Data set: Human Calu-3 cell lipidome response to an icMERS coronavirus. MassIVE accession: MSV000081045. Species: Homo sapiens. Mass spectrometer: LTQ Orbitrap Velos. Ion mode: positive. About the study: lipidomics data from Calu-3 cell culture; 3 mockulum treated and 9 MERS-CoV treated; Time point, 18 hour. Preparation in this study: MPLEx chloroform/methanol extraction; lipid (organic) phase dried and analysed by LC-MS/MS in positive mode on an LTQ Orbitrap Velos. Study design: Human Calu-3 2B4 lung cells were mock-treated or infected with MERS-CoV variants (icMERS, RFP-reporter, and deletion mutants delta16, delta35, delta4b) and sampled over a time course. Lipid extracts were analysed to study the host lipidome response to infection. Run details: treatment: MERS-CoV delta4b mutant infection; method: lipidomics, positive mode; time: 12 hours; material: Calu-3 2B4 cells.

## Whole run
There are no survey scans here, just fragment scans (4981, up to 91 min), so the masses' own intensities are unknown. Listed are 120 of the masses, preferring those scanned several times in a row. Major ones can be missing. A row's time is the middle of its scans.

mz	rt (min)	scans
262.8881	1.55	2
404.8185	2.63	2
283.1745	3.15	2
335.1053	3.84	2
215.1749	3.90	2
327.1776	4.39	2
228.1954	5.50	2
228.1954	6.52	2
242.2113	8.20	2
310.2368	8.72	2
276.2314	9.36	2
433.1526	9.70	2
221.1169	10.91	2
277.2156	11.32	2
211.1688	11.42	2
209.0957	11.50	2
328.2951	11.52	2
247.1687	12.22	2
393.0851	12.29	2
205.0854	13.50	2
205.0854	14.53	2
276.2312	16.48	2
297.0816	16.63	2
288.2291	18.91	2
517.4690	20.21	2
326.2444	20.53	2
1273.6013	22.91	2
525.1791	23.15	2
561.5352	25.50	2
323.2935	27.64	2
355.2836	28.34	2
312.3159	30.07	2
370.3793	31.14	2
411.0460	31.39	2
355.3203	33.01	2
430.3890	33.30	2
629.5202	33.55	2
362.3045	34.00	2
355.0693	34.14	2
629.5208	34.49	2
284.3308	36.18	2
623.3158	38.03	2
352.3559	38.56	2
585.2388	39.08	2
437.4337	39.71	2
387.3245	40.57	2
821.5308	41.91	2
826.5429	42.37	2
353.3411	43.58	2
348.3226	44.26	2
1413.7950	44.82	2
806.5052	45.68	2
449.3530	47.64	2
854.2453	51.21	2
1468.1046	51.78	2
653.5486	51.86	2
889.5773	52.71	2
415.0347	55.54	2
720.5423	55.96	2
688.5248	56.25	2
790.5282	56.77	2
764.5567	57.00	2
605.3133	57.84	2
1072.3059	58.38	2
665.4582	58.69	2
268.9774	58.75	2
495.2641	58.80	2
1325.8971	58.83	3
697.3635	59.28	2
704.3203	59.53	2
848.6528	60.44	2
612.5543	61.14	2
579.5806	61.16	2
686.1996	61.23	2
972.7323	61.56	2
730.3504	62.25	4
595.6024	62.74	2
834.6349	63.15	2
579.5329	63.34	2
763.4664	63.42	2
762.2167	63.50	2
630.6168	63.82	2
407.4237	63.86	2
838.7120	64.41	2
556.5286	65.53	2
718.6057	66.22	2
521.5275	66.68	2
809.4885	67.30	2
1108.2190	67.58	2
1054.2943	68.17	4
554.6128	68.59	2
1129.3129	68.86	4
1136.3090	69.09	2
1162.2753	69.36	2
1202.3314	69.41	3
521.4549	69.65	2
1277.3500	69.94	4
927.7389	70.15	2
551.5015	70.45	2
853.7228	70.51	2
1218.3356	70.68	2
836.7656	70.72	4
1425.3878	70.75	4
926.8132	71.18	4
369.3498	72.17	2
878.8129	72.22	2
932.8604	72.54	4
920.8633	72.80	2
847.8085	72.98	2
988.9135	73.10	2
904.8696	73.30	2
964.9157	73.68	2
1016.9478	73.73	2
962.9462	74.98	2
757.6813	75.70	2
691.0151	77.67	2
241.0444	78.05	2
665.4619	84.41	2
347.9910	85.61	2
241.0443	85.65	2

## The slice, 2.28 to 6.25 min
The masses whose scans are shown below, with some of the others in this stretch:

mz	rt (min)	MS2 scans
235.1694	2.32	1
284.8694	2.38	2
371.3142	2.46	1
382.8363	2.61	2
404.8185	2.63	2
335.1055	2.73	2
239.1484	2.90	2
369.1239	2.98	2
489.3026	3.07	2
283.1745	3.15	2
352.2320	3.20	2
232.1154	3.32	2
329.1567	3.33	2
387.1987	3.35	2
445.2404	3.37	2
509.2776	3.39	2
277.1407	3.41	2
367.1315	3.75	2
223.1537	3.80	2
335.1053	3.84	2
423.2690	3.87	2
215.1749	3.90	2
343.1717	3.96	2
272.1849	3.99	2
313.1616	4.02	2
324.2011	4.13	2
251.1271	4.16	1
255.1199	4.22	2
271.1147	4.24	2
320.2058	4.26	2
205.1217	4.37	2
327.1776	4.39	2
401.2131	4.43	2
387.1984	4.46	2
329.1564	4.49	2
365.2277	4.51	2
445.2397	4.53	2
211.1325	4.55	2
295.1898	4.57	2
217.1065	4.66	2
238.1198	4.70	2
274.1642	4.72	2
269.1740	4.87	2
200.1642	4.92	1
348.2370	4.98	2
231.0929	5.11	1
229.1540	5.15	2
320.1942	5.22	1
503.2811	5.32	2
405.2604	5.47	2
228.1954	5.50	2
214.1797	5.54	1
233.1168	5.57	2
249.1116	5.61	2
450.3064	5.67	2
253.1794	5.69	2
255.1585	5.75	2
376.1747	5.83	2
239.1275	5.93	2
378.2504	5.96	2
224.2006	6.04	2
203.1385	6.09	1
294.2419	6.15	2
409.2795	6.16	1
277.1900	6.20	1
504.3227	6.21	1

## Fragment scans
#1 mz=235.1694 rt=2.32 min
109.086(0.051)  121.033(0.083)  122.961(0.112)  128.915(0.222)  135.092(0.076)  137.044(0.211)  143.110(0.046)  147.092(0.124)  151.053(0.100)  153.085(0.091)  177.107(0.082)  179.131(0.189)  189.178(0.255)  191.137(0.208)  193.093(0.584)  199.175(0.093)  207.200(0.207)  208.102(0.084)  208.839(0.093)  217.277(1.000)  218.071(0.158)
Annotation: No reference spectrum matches. No formula scored well.

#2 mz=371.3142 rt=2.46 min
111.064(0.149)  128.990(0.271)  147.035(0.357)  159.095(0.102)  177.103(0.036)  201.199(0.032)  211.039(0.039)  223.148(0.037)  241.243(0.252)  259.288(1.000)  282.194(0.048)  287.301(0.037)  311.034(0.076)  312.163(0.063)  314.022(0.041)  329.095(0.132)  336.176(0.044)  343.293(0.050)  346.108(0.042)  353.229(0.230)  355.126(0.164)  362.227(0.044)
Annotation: Best ion formula, uncertain: C22H43O4+. This scan alone may not settle the call. Much of the strong signal is not assigned to this ion.

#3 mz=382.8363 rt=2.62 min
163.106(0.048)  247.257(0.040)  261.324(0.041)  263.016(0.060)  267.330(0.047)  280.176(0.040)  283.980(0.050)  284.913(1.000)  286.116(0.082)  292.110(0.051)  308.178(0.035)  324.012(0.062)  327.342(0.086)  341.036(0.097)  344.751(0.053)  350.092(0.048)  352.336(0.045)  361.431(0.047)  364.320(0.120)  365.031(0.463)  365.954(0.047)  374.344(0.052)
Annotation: Reads as inorganic or metal-containing ion. This scan alone may not settle the call. (p = 0.78)

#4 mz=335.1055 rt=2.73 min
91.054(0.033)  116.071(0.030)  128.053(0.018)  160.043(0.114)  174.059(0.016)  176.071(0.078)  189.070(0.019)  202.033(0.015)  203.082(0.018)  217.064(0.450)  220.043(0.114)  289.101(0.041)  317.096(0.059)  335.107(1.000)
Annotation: [M+H]+, C16H18N2O4S, CC1(C)SC2C(N=C(O)Cc3ccccc3)C(=O)N2C1C(=O)O, Penicillin G [level 2] Isomers are not excluded. Belongs to Organic acids and derivatives / Carboxylic acids and derivatives.
Annotated peaks:
  335.107 = C16H19N2O4S+ precursor
  317.096 = C16H17N2O3S+ (loss of H2O)
  289.101 = C15H17N2O2S+ (loss of CH2O2)
  220.043 = C11H10NO2S+
  217.064 = C8H13N2O3S+
  203.082 = C11H11N2O2+
  176.071 = C10H10NO2+
  160.043 = C6H10NO2S+
  128.053 = C6H10NS+
  116.071 = C5H10NO2+
  91.054 = C7H7+ benzyl/tropylium

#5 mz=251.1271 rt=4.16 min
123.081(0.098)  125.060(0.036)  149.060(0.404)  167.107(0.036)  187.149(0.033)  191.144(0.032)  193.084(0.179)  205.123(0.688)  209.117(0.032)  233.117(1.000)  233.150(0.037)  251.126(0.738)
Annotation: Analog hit: Terrecyclic Acid | C=C1C(=O)CC2C3CCC(C(=O)O)C12CC3(C)C | [M+H]+ | delta +1.9793 | +O -CH2. 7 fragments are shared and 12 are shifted. Ion C14H19O4+, neutral C14H18O4. Treat the relationship as a lead only.
Annotated peaks:
  251.126 = C14H19O4+ precursor
  233.117 = C14H17O3+ (loss of H2O)
  209.117 = C12H17O3+ (loss of C2H2O)
  205.123 = C13H17O2+ (loss of CH2O2)
  149.060 = C9H9O2+
  125.060 = C7H9O2+
  123.081 = C8H11O+

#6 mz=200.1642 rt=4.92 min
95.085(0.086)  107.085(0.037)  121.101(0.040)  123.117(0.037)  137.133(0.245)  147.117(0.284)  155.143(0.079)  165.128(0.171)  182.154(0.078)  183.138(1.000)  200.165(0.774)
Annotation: Composition C11H22NO2+; not identified further. (p = 0.97).
Annotated peaks:
  200.165 = C11H22NO2+ precursor
  183.138 = C11H19O2+ (loss of NH3)
  182.154 = C11H20NO+ (loss of H2O)
  165.128 = C11H17O+ (loss of H2O + NH3)
  155.143 = C10H19O+ (loss of CH3NO)
  147.117 = C11H15+ (loss of 2 H2O + NH3)
  137.133 = C10H17+ (loss of CH5NO2)
  95.085 = C7H11+

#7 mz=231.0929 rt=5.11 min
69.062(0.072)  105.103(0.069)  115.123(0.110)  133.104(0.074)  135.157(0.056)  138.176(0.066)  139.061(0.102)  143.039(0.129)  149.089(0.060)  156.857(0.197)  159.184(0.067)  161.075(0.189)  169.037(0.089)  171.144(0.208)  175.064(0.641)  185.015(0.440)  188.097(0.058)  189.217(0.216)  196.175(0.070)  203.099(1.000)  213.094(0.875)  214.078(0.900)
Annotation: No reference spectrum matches. No formula scored well. Losses from the precursor: CO to 203.099. Fragments with one fitting formula: 139.061 C5H7N4O+, 115.123 C6H15N2+.

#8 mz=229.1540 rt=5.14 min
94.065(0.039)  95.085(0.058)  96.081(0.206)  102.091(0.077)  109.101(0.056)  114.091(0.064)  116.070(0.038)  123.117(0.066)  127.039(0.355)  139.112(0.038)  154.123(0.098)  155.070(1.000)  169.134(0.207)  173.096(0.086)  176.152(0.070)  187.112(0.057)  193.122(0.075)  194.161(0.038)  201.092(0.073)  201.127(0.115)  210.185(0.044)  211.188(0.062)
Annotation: Composition C11H21N2O3+; not identified further. This scan alone may not settle the call. (p = 0.91).
Annotated peaks:
  169.134 = C9H17N2O+ (loss of C2H4O2)
  155.070 = C8H11O3+ (loss of C3H10N2)
  154.123 = C9H16NO+ (loss of C2H5NO2)
  127.039 = C6H7O3+
  123.117 = C9H15+
  114.091 = C6H12NO+
  109.101 = C8H13+
  102.091 = C5H12NO+
  96.081 = C6H10N+
  95.085 = C7H11+

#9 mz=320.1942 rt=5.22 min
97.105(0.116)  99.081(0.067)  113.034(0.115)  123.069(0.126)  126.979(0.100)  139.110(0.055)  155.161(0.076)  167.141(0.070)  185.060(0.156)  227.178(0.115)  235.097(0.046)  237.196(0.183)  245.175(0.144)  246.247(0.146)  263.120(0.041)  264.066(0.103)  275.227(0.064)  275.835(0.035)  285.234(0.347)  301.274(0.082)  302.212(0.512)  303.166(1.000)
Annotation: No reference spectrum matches. No formula scored well. Fragments with one fitting formula: 113.034 C4H5N2O2+, 99.081 C6H11O+.

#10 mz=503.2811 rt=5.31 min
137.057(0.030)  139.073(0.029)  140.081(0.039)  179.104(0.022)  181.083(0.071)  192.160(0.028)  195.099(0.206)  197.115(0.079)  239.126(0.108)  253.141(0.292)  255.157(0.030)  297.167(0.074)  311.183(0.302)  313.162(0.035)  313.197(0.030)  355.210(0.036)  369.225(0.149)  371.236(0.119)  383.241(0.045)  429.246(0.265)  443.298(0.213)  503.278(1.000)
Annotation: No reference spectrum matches. No formula scored well.

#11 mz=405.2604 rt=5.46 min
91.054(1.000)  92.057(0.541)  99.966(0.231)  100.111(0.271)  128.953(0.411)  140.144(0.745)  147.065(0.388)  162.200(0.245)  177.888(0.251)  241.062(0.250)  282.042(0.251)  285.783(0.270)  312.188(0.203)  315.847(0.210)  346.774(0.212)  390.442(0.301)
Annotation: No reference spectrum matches. No formula scored well. Fragments with one fitting formula: 140.144 C9H18N+, 91.054 C7H7+.

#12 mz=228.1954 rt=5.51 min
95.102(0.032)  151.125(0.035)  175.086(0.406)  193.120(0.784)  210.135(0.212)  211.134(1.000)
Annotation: Composition C13H26NO2+; not identified further. This scan alone may not settle the call. Much of the strong signal is not assigned to this ion.

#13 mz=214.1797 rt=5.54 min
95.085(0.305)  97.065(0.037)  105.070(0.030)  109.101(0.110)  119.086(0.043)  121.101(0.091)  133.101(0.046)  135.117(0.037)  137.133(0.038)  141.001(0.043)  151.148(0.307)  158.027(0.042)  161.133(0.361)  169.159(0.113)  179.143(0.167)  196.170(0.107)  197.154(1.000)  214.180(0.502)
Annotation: Composition C12H24NO2+; not identified further. (p = 0.99).
Annotated peaks:
  214.180 = C12H24NO2+ precursor
  197.154 = C12H21O2+ (loss of NH3)
  196.170 = C12H22NO+ (loss of H2O)
  179.143 = C12H19O+ (loss of H2O + NH3)
  169.159 = C11H21O+ (loss of CH3NO)
  161.133 = C12H17+ (loss of 2 H2O + NH3)
  151.148 = C11H19+ (loss of CH5NO2)
  133.101 = C10H13+
  121.101 = C9H13+
  119.086 = C9H11+
  109.101 = C8H13+
  95.085 = C7H11+

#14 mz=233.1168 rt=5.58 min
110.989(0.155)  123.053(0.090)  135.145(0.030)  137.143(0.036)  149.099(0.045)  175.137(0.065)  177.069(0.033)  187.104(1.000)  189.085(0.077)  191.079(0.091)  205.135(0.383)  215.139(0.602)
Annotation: Composition C14H17O3+; not identified further. This scan alone may not settle the call. Much of the strong signal is not assigned to this ion.

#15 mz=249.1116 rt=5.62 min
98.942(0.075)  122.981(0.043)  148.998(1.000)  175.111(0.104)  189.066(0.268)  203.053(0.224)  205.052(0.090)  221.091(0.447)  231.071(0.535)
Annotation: Composition C14H17O4+; not identified further. This scan alone may not settle the call. Much of the strong signal is not assigned to this ion.

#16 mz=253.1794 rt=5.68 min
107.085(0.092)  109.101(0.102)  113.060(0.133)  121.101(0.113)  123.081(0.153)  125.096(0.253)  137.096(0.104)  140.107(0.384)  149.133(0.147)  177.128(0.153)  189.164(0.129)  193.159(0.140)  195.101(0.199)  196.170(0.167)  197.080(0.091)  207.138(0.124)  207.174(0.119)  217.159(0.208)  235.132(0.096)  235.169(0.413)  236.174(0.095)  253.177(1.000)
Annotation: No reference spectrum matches. No formula scored well. Losses from the precursor: H2O to 235.169, 2 H2O to 217.159, C2H4O2 to 193.159, CH2O2 + H2O to 189.164. Fragments with one fitting formula: 149.133 C11H17+, 137.096 C9H13O+, 125.096 C8H13O+, 123.081 C8H11O+, 121.101 C9H13+, 113.060 C6H9O2+, 109.101 C8H13+, 107.085 C8H11+.

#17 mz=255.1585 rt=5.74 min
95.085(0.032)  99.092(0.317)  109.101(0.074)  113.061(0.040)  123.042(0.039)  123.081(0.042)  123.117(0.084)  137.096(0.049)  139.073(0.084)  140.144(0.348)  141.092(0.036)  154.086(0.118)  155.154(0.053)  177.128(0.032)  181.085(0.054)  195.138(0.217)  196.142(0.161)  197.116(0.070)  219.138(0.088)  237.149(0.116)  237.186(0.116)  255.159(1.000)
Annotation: Best ion formula, uncertain: C14H23O4+. This scan alone may not settle the call.

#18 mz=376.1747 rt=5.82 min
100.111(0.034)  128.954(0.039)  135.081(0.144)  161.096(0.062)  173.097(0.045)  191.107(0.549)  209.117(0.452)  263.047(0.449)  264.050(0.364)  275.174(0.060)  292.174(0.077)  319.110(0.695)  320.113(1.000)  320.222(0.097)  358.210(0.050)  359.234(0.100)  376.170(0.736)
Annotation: Best ion formula, uncertain: C20H26NO6+. This scan alone may not settle the call. (p = 0.69).
Annotated peaks:
  320.113 = C16H18NO6+ (loss of C4H8)
  264.050 = C12H10NO6+
  209.117 = C12H17O3+
  191.107 = C12H15O2+
  173.097 = C12H13O+
  161.096 = C11H13O+
  135.081 = C9H11O+

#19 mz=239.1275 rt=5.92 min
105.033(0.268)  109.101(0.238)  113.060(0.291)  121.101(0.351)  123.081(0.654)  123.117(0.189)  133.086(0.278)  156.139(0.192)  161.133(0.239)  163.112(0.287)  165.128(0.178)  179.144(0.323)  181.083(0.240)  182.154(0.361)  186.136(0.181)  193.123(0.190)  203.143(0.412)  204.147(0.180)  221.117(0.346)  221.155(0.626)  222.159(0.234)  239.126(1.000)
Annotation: Likely formula C13H18O4 ([M+H]+, ion C13H19O4+). (p = 0.85).
Annotated peaks:
  239.126 = C13H19O4+ precursor
  221.117 = C13H17O3+ (loss of H2O)
  193.123 = C12H17O2+ (loss of CH2O2)
  165.128 = C11H17O+ (loss of C2H2O3)
  163.112 = C11H15O+ (loss of C2H4O3)
  161.133 = C12H17+ (loss of CH2O4)
  133.086 = C6H13O3+
  123.117 = C9H15+
  123.081 = C8H11O+
  121.101 = C9H13+
  113.060 = C6H9O2+
  109.101 = C8H13+
  105.033 = C7H5O+

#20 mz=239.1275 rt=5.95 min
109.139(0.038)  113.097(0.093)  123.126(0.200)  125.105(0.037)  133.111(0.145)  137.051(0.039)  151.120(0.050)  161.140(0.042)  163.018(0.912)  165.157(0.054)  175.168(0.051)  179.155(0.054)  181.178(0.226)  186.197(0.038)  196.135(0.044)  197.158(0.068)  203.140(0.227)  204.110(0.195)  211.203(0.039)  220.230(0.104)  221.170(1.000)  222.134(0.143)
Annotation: Composition C13H19O4+; not identified further. This scan alone may not settle the call. Much of the strong signal is not assigned to this ion.

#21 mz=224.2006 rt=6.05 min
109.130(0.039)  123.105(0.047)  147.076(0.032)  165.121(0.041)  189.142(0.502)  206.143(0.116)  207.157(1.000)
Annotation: Composition C14H26NO+; not identified further. This scan alone may not settle the call. Much of the strong signal is not assigned to this ion.

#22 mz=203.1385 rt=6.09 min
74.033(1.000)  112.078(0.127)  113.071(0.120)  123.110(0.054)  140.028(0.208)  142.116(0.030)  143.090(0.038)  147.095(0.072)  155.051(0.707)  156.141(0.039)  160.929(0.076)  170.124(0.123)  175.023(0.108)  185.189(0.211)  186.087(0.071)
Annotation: Best ion formula, uncertain: C9H19N2O3+. This scan alone may not settle the call. Much of the strong signal is not assigned to this ion.

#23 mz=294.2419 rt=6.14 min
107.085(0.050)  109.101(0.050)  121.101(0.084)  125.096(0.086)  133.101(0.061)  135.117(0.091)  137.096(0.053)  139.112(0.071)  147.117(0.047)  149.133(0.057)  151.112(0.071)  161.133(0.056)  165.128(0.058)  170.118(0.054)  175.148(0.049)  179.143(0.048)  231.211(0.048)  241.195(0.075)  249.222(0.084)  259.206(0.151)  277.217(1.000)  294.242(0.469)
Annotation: Composition C18H32NO2+; not identified further. (p = 1.00).
Annotated peaks:
  294.242 = C18H32NO2+ precursor
  277.217 = C18H29O2+ (loss of NH3)
  259.206 = C18H27O+ (loss of H2O + NH3)
  249.222 = C17H29O+ (loss of CH3NO)
  241.195 = C18H25+ (loss of 2 H2O + NH3)
  231.211 = C17H27+ (loss of CH5NO2)
  179.143 = C12H19O+
  175.148 = C13H19+
  170.118 = C9H16NO2+
  165.128 = C11H17O+
  161.133 = C12H17+
  151.112 = C10H15O+
  149.133 = C11H17+
  147.117 = C11H15+
  139.112 = C9H15O+
  137.096 = C9H13O+
  135.117 = C10H15+
  133.101 = C10H13+
  125.096 = C8H13O+
  121.101 = C9H13+
  109.101 = C8H13+
  107.085 = C8H11+

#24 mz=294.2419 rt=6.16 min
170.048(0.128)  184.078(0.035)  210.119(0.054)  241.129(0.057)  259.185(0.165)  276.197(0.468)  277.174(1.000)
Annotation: Composition C18H32NO2+; not identified further. This scan alone may not settle the call. Much of the strong signal is not assigned to this ion.

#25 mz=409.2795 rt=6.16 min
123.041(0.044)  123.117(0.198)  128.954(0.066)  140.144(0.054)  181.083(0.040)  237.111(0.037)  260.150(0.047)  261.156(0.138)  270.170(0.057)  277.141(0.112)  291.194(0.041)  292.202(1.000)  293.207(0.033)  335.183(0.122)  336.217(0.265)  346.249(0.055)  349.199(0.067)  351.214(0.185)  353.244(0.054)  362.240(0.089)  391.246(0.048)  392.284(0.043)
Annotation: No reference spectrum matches. No formula scored well. Fragments with one fitting formula: 140.144 C9H18N+, 123.117 C9H15+.

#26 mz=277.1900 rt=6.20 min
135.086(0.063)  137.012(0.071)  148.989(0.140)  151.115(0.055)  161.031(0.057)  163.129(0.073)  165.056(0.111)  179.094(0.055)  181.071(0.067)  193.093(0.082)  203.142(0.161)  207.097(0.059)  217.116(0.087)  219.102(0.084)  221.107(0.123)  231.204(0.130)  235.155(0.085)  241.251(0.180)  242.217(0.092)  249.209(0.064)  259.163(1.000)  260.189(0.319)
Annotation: Best ion formula, uncertain: C16H25N2O2+. This scan alone may not settle the call. Much of the strong signal is not assigned to this ion.

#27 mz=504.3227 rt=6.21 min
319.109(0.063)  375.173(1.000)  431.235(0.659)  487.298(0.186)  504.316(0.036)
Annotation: Best ion formula, uncertain: C29H47NO4P+. (p = 0.59).
Annotated peaks:
  487.298 = C29H44O4P+ (loss of NH3)
  431.235 = C25H36O4P+ (loss of C4H11N)
  375.173 = C21H28O4P+
  319.109 = C17H20O4P+
Structure candidates for C29H43O4P [M+NH4]+, most likely first:
  CC(C)(C)c1cc2c(c(C(C)(C)C)c1)OP(=O)(O)Oc1c(cc(C(C)(C)C)cc1C(C)(C)C)C2 47%
  other 53%

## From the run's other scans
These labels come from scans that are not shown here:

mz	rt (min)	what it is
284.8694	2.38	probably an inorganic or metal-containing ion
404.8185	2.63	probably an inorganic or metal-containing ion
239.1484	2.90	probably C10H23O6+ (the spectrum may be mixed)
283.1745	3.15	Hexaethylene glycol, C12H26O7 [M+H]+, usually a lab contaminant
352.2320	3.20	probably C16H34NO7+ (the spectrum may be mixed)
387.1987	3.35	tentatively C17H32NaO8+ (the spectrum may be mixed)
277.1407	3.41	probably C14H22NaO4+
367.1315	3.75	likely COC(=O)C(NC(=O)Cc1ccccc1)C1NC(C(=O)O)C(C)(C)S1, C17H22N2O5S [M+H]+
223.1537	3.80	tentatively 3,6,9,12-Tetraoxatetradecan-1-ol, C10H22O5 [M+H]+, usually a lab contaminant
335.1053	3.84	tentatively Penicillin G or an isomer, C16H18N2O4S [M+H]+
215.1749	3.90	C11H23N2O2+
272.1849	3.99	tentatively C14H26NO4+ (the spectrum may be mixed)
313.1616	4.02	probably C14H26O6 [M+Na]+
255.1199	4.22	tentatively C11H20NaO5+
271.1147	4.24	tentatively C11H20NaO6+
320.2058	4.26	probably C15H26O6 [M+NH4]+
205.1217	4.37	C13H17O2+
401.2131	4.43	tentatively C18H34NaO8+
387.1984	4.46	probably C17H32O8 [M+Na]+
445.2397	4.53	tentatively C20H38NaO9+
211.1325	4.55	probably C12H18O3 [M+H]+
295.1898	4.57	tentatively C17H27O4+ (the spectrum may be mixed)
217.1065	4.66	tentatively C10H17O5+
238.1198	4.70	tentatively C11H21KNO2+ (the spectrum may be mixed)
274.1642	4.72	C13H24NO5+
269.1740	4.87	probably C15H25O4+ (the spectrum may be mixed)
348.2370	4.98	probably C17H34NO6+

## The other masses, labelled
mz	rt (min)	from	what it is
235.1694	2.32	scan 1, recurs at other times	unlabelled (perhaps background, or a peak's tail)
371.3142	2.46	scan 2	tentatively C22H43O4+ (the spectrum may be mixed)
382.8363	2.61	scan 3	probably an inorganic or metal-containing ion
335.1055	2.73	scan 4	putatively Penicillin G, C16H18N2O4S [M+H]+
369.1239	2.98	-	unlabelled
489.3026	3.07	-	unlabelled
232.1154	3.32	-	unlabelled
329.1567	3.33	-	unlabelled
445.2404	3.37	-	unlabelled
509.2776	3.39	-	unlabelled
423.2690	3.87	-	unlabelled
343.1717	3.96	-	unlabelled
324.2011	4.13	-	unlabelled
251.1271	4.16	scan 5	probably C14H18O4 [M+H]+
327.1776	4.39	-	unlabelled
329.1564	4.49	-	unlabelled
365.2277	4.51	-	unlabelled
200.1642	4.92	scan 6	C11H22NO2+
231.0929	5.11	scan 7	unlabelled
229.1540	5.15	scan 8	probably C11H21N2O3+
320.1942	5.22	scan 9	unlabelled
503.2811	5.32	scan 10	unlabelled
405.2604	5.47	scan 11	unlabelled
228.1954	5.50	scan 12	probably C13H26NO2+ (the spectrum may be mixed)
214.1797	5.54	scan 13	C12H24NO2+
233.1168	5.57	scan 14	probably C14H17O3+ (the spectrum may be mixed)
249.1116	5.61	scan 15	probably C14H17O4+ (the spectrum may be mixed)
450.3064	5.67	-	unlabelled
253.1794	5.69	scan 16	unlabelled
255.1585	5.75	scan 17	tentatively C14H23O4+
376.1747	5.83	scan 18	tentatively C20H26NO6+
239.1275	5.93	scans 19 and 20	probably C13H18O4 [M+H]+
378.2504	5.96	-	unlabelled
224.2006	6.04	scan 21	probably C14H26NO+ (the spectrum may be mixed)
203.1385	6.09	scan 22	tentatively C9H19N2O3+ (the spectrum may be mixed)
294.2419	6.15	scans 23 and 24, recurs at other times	C18H32NO2+ (perhaps background, or a peak's tail)
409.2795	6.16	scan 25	unlabelled
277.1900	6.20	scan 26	tentatively C16H25N2O2+ (the spectrum may be mixed)
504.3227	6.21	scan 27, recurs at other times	tentatively C29H47NO4P+ (perhaps background, or a peak's tail)